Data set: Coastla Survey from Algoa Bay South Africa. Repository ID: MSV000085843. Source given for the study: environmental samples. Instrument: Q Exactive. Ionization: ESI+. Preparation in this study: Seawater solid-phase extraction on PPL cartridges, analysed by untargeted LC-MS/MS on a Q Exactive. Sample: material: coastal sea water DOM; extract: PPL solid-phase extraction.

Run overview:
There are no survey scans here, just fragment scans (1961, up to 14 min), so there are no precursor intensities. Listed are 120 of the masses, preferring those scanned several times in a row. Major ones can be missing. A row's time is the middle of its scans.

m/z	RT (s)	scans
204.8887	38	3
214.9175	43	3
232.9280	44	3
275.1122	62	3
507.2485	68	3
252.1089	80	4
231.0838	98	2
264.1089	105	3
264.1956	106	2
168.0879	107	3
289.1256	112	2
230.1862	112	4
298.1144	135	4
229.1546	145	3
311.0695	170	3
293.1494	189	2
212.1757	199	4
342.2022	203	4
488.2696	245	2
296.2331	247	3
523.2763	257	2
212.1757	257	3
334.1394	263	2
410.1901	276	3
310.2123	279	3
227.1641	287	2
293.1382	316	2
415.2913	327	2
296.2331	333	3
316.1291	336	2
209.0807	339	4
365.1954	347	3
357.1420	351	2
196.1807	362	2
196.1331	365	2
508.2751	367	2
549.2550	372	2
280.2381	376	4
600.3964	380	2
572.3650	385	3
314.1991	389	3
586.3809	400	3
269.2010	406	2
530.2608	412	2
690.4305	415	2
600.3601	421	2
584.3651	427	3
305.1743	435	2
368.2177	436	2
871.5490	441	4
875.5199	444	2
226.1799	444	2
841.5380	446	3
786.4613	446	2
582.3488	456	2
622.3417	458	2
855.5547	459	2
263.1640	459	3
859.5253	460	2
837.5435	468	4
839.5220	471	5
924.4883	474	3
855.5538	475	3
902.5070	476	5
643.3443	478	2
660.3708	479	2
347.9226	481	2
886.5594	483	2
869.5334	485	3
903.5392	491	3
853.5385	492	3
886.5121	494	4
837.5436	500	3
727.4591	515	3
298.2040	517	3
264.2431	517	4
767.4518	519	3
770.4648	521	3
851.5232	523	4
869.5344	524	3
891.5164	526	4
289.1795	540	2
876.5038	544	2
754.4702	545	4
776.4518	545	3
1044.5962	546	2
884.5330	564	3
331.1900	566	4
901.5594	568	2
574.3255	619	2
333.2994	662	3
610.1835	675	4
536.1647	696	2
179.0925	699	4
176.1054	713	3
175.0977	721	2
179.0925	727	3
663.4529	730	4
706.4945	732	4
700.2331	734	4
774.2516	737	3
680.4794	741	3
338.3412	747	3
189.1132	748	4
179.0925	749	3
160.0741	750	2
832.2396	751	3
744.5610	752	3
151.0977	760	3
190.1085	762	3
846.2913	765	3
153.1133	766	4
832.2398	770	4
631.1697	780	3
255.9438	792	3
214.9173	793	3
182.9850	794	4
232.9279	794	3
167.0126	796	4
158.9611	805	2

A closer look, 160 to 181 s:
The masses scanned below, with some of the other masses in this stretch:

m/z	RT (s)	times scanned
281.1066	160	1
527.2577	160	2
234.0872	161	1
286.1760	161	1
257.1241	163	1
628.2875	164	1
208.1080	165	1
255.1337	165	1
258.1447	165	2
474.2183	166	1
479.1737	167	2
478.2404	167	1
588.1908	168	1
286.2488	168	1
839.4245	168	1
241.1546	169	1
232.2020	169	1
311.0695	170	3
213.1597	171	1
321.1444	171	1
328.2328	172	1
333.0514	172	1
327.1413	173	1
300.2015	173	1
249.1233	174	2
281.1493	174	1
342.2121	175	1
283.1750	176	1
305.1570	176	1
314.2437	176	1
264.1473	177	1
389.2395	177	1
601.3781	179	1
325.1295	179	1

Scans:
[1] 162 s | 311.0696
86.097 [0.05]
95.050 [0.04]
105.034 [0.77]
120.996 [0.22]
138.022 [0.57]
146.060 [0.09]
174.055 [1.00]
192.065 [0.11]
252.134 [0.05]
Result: Fragment formulas: 192.065 C10H10NO3+, 174.055 C10H8NO2+, 146.060 C9H8NO+, 138.022 C3H8NO3S+, 120.996 C3H5O3S+, 105.034 C7H5O+. Ion formula C13H15N2O5S+; adduct and structure open.

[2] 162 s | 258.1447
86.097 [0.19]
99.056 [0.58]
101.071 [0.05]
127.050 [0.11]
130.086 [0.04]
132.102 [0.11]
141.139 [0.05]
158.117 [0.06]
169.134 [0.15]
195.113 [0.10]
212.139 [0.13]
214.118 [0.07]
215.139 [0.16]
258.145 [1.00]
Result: Assigned product ions: 215.139 C10H19N2O3+, 212.139 C10H18N3O2+, 169.134 C9H17N2O+, 127.050 C5H7N2O2+, 99.056 C4H7N2O+, 86.097 C5H12N+. Ion C11H20N3O4+, likely [M+H]+ of C11H19N3O4; structure open. Likely class: Carboxylic acids and derivatives.

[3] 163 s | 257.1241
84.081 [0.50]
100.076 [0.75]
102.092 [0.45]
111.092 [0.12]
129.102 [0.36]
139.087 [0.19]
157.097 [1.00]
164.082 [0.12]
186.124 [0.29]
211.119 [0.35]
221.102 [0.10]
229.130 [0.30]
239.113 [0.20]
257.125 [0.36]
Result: Fragment formulas: 157.097 C7H13N2O2+, 100.076 C5H10NO+. Ion C10H17N4O4+, likely [M+H]+ of C10H16N4O4; structure open.

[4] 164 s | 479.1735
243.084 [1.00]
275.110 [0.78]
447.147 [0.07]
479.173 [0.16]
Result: Best ion formula, uncertain: C18H32NaO13+. Another ion of the same compound would help confirm this.

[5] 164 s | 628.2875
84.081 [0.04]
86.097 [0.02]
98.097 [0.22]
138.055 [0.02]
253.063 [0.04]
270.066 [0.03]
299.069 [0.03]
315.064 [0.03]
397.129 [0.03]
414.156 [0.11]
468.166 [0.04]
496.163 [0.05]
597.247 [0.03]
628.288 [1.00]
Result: Precursor loses CH5N to 597.247. Fragments with one fitting formula: 138.055 C7H8NO2+, 98.097 C6H12N+, 84.081 C5H10N+.

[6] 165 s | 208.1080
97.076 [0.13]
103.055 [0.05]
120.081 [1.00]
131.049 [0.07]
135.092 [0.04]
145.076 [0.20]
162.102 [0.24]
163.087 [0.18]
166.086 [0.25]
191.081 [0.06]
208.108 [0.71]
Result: Assigned product ions: 166.086 C9H12NO2+, 162.102 C9H12N3+, 145.076 C9H9N2+, 120.081 C8H10N+. Ion C10H14N3O2+, likely [M+H]+ of C10H13N3O2; structure open. Likely class: Carboxylic acids and derivatives.
Structure candidates for C10H13N3O2 [M+H]+, most likely first: 2-(diaminomethylideneamino)-3-phenylpropanoic acid, NC(N)=NC(Cc1ccccc1)C(=O)O (24%); other (76%)

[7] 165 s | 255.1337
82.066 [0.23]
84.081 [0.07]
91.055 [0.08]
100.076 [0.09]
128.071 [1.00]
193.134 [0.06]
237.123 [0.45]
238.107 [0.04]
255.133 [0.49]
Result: Fragments: 237.123 C12H17N2O3+, 128.071 C6H10NO2+, 100.076 C5H10NO+, 82.066 C5H8N+. Ion formula C12H19N2O4+; adduct and structure open.

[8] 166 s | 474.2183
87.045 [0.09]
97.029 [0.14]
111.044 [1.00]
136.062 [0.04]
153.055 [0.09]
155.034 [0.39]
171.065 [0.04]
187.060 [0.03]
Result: Ion C18H36NO13+, likely [M+NH4]+ of C18H32O13; structure open.

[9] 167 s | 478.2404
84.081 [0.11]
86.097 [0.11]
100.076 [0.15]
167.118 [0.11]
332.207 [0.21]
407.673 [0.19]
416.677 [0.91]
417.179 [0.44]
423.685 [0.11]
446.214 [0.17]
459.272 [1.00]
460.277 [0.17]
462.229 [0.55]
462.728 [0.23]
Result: Fragments with one fitting formula: 167.118 C9H15N2O+, 100.076 C5H10NO+, 86.097 C5H12N+, 84.081 C5H10N+.

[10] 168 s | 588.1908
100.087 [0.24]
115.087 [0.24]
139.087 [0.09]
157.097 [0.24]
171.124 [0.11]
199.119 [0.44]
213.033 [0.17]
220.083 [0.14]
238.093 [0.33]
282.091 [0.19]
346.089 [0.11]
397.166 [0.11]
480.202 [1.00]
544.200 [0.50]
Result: Fragments with one fitting formula: 171.124 C7H15N4O+, 139.087 C7H11N2O+, 115.087 C5H11N2O+, 100.087 C4H10N3+.

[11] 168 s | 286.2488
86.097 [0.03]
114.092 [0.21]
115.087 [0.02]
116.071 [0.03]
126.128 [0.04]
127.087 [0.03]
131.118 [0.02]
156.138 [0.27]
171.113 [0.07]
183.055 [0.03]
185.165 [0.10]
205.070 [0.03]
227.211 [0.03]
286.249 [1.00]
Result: Ranked ion formulas (unconfirmed): C15H32N3O2+, score 0.49. Fragments with one fitting formula: 156.138 C9H18NO+, 126.128 C8H16N+, 116.071 C5H10NO2+, 114.092 C6H12NO+, 86.097 C5H12N+.

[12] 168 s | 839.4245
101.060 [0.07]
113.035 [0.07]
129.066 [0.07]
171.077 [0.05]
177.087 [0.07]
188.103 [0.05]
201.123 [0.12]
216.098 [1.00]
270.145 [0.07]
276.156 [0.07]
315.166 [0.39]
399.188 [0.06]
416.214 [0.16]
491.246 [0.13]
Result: Fragments with one fitting formula: 171.077 C7H11N2O3+, 129.066 C5H9N2O2+, 113.035 C4H5N2O2+, 101.060 C5H9O2+.

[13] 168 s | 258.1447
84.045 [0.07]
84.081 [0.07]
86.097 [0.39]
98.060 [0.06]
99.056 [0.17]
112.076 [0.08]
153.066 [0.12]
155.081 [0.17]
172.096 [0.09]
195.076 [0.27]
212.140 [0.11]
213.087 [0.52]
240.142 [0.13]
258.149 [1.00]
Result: Precursor loses C2H7N to 213.087, CH2O2 to 212.140. Fragments with one fitting formula: 112.076 C6H10NO+, 99.056 C4H7N2O+, 86.097 C5H12N+, 84.081 C5H10N+, 84.045 C4H6NO+.

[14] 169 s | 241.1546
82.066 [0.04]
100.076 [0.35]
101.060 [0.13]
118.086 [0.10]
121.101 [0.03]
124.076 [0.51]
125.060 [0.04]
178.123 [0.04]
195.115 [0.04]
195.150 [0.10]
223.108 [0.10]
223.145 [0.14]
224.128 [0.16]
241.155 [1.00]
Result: Fragments: 124.076 C7H10NO+, 100.076 C5H10NO+. Ion C12H21N2O3+, likely [M+H]+ of C12H20N2O3; structure open.

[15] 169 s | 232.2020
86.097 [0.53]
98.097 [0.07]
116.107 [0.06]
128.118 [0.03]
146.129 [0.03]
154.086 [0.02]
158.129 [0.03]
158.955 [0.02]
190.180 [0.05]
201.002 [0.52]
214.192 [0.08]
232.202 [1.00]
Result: Precursor loses H2O to 214.192. Fragments with one fitting formula: 158.129 C7H16N3O+, 128.118 C6H14N3+, 116.107 C6H14NO+, 98.097 C6H12N+, 86.097 C5H12N+.

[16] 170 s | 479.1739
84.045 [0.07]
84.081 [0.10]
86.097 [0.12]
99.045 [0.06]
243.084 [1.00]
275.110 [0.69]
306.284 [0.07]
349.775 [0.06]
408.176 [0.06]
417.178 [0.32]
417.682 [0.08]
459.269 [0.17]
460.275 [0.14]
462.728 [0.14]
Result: Appears at about the same time as scan 8, and the two masses fit one molecule, C18H32O13, as [M+NH4]+ there and [M+Na]+ here. Going by this scan only: Fragments with one fitting formula: 99.045 C5H7O2+, 86.097 C5H12N+, 84.081 C5H10N+, 84.045 C4H6NO+.

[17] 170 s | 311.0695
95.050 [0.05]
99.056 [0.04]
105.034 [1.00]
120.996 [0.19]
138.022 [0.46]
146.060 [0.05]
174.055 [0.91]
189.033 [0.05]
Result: Peaks explained: 174.055 C10H8NO2+, 138.022 C3H8NO3S+, 105.034 C7H5O+. Ion formula C13H15N2O5S+; adduct and structure open.

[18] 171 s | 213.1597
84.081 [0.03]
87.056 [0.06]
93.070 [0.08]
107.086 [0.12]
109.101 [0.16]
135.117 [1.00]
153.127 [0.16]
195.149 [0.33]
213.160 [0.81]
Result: Fragment formulas: 195.149 C11H19N2O+, 153.127 C10H17O+, 135.117 C10H15+, 109.101 C8H13+. Ion formula C11H21N2O2+; adduct and structure open.

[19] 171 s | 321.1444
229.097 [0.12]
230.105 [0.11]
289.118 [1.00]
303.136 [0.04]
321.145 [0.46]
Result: Assigned ions: 289.118 C15H17N2O4+, 229.097 C13H13N2O2+. Ion formula C16H21N2O5+; adduct and structure open.

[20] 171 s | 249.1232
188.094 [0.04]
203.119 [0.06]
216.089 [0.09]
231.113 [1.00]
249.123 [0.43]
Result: Assigned ions: 231.113 C13H15N2O2+, 203.119 C12H15N2O+. Ion C13H17N2O3+, likely [M+H]+ of C13H16N2O3; structure open.

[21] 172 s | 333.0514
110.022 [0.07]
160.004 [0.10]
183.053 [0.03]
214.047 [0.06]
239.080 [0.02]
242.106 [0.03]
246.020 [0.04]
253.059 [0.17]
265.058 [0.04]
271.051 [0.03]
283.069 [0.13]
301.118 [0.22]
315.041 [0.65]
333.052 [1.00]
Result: Ion formula C13H14N2NaO5S+; adduct and structure open. Another ion of the same compound would help confirm this.

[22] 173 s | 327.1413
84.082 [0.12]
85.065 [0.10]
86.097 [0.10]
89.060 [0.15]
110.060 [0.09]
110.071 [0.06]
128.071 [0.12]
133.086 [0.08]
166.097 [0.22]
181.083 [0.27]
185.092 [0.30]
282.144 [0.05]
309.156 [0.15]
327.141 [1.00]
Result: Ranked ion formulas (unconfirmed): C12H19N6O5+, score 0.10. Precursor loses C6H10O4 to 181.083. Fragments with one fitting formula: 166.097 C8H12N3O+, 128.071 C6H10NO2+, 89.060 C4H9O2+, 86.097 C5H12N+, 84.082 C5H10N+.

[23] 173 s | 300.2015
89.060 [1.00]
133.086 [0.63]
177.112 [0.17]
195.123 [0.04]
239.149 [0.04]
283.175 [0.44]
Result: Fragments: 283.175 C12H27O7+, 133.086 C6H13O3+, 89.060 C4H9O2+. Hexaethylene glycol, OCCOCCOCCOCCOCCOCCO; C12H26O7, [M+NH4]+. No standard was run. Likely class: Organooxygen compounds.
Structure candidates for C12H26O7 [M+NH4]+, most likely first: Hexaethylene glycol, OCCOCCOCCOCCOCCOCCO (95%); other (5%)

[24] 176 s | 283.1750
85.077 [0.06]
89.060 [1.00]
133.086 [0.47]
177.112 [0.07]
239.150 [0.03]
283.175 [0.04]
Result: Comes out with scan 23, and together they fit one molecule, C12H26O7, as [M+NH4]+ there and [M+H]+ here. Fragment formulas: 133.086 C6H13O3+, 89.060 C4H9O2+. Formula C12H26O7, ion [M+H]+. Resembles Hexaethylene glycol (OCCOCCOCCOCCOCCOCCO) but not peak for peak; possibly an isomer.

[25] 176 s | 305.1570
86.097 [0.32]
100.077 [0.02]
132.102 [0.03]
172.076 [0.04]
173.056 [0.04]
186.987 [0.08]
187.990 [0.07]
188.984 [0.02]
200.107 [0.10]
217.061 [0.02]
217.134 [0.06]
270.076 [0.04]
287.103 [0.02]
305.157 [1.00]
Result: Appears at about the same time as scan 23, and together they fit one molecule, C12H26O7, as [M+NH4]+ there and [M+Na]+ here. Without that clue: Fragments with one fitting formula: 132.102 C6H14NO2+, 86.097 C5H12N+.

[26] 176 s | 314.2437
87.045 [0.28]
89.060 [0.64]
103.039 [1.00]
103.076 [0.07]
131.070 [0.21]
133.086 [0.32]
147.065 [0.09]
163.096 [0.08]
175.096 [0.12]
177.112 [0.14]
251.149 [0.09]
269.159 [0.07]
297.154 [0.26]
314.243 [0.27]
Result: Fragments with one fitting formula: 133.086 C6H13O3+, 131.070 C6H11O3+, 103.039 C4H7O3+, 89.060 C4H9O2+, 87.045 C4H7O2+.

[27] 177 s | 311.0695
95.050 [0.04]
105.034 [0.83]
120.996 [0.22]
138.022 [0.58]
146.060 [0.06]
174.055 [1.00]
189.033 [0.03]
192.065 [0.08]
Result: Assigned ions: 174.055 C10H8NO2+, 138.022 C3H8NO3S+, 105.034 C7H5O+. Ion formula C13H15N2O5S+; adduct and structure open.

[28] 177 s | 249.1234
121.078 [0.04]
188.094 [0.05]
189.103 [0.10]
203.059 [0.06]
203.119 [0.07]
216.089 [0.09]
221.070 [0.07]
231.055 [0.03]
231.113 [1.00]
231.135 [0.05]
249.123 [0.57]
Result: Ion formula C13H17N2O3+; adduct and structure open.
Structure candidates for C13H16N2O3 [M+H]+, most likely first: CC1=C(N2CC2)C(=O)C(CCO)=C(N2CC2)C1=O (7%); Cc1c(CO)c2c(n1C)C(=O)C=C(N(C)C)C2=O (7%); other (86%)

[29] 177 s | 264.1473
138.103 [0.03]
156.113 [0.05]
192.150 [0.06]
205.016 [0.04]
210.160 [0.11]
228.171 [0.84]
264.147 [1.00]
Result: Ranked ion formulas (unconfirmed): C11H23ClN3O2+, score 0.09. Precursor loses HCl to 228.171. Fragments with one fitting formula: 156.113 C7H14N3O+.

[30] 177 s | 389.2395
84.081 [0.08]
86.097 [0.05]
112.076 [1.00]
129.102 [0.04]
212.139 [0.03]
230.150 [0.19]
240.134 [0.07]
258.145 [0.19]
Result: Fragment formulas: 258.145 C11H20N3O4+, 230.150 C10H20N3O3+, 112.076 C6H10NO+, 84.081 C5H10N+. Ion C17H33N4O6+, likely [M+H]+ of C17H32N4O6; structure open.

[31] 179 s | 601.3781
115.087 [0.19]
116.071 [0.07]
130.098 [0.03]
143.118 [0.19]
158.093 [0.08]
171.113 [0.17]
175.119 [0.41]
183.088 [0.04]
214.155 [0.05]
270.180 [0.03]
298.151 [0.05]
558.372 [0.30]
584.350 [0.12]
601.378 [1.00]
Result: Ranked ion formulas (unconfirmed): C27H54N4NaO9+, score 0.13. Precursor loses HNCO to 558.372. Fragments with one fitting formula: 158.093 C6H12N3O2+, 143.118 C7H15N2O+, 130.098 C5H12N3O+, 116.071 C5H10NO2+, 115.087 C5H11N2O+.

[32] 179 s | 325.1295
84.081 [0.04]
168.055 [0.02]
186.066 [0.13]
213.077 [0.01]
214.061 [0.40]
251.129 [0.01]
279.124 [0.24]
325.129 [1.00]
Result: Ion C17H17N4O3+, likely [M+H]+ of C17H16N4O3; structure open.

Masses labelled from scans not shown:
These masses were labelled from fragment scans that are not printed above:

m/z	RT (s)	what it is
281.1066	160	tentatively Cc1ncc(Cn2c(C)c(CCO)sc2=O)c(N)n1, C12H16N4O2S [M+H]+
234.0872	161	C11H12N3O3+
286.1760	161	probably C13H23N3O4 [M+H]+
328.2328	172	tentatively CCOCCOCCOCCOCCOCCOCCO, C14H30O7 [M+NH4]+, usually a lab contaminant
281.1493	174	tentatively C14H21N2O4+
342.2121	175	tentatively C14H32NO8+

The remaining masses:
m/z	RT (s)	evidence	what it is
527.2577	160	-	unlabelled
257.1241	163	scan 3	probably C10H16N4O4 [M+H]+
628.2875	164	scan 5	unlabelled
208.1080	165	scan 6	probably C10H13N3O2 [M+H]+
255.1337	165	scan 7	C12H19N2O4+
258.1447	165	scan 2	probably C11H19N3O4 [M+H]+
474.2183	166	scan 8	probably C18H32O13 [M+NH4]+
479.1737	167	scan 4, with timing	probably [M+Na]+ of the molecule that gives 474.2183 (C18H32O13)
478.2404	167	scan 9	unlabelled
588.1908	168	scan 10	unlabelled
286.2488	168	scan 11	unlabelled
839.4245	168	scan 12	unlabelled
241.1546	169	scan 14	probably C12H20N2O3 [M+H]+
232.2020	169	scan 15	unlabelled
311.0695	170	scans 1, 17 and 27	C13H15N2O5S+
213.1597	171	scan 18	C11H21N2O2+
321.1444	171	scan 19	C16H21N2O5+
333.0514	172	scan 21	probably C13H14N2NaO5S+
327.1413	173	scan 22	unlabelled
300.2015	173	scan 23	Hexaethylene glycol, C12H26O7 [M+NH4]+, usually a lab contaminant
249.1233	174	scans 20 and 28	probably C13H16N2O3 [M+H]+
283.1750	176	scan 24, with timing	probably [M+H]+ of the molecule that gives 300.2015 (Hexaethylene glycol), usually a lab contaminant
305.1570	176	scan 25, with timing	probably [M+Na]+ of the molecule that gives 300.2015 (Hexaethylene glycol), usually a lab contaminant
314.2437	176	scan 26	unlabelled
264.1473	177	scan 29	unlabelled
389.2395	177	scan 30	probably C17H32N4O6 [M+H]+
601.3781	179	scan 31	unlabelled
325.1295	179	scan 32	probably C17H16N4O3 [M+H]+

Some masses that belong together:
- At 166 s, 2 masses probably come from one molecule, C18H32O13: 474.2183 [M+NH4]+ and 479.1737 [M+Na]+.
- At 173 s, 3 masses probably come from one molecule, Hexaethylene glycol (C12H26O7), usually a lab contaminant: 300.2015 [M+NH4]+, 283.1750 [M+H]+ and 305.1570 [M+Na]+.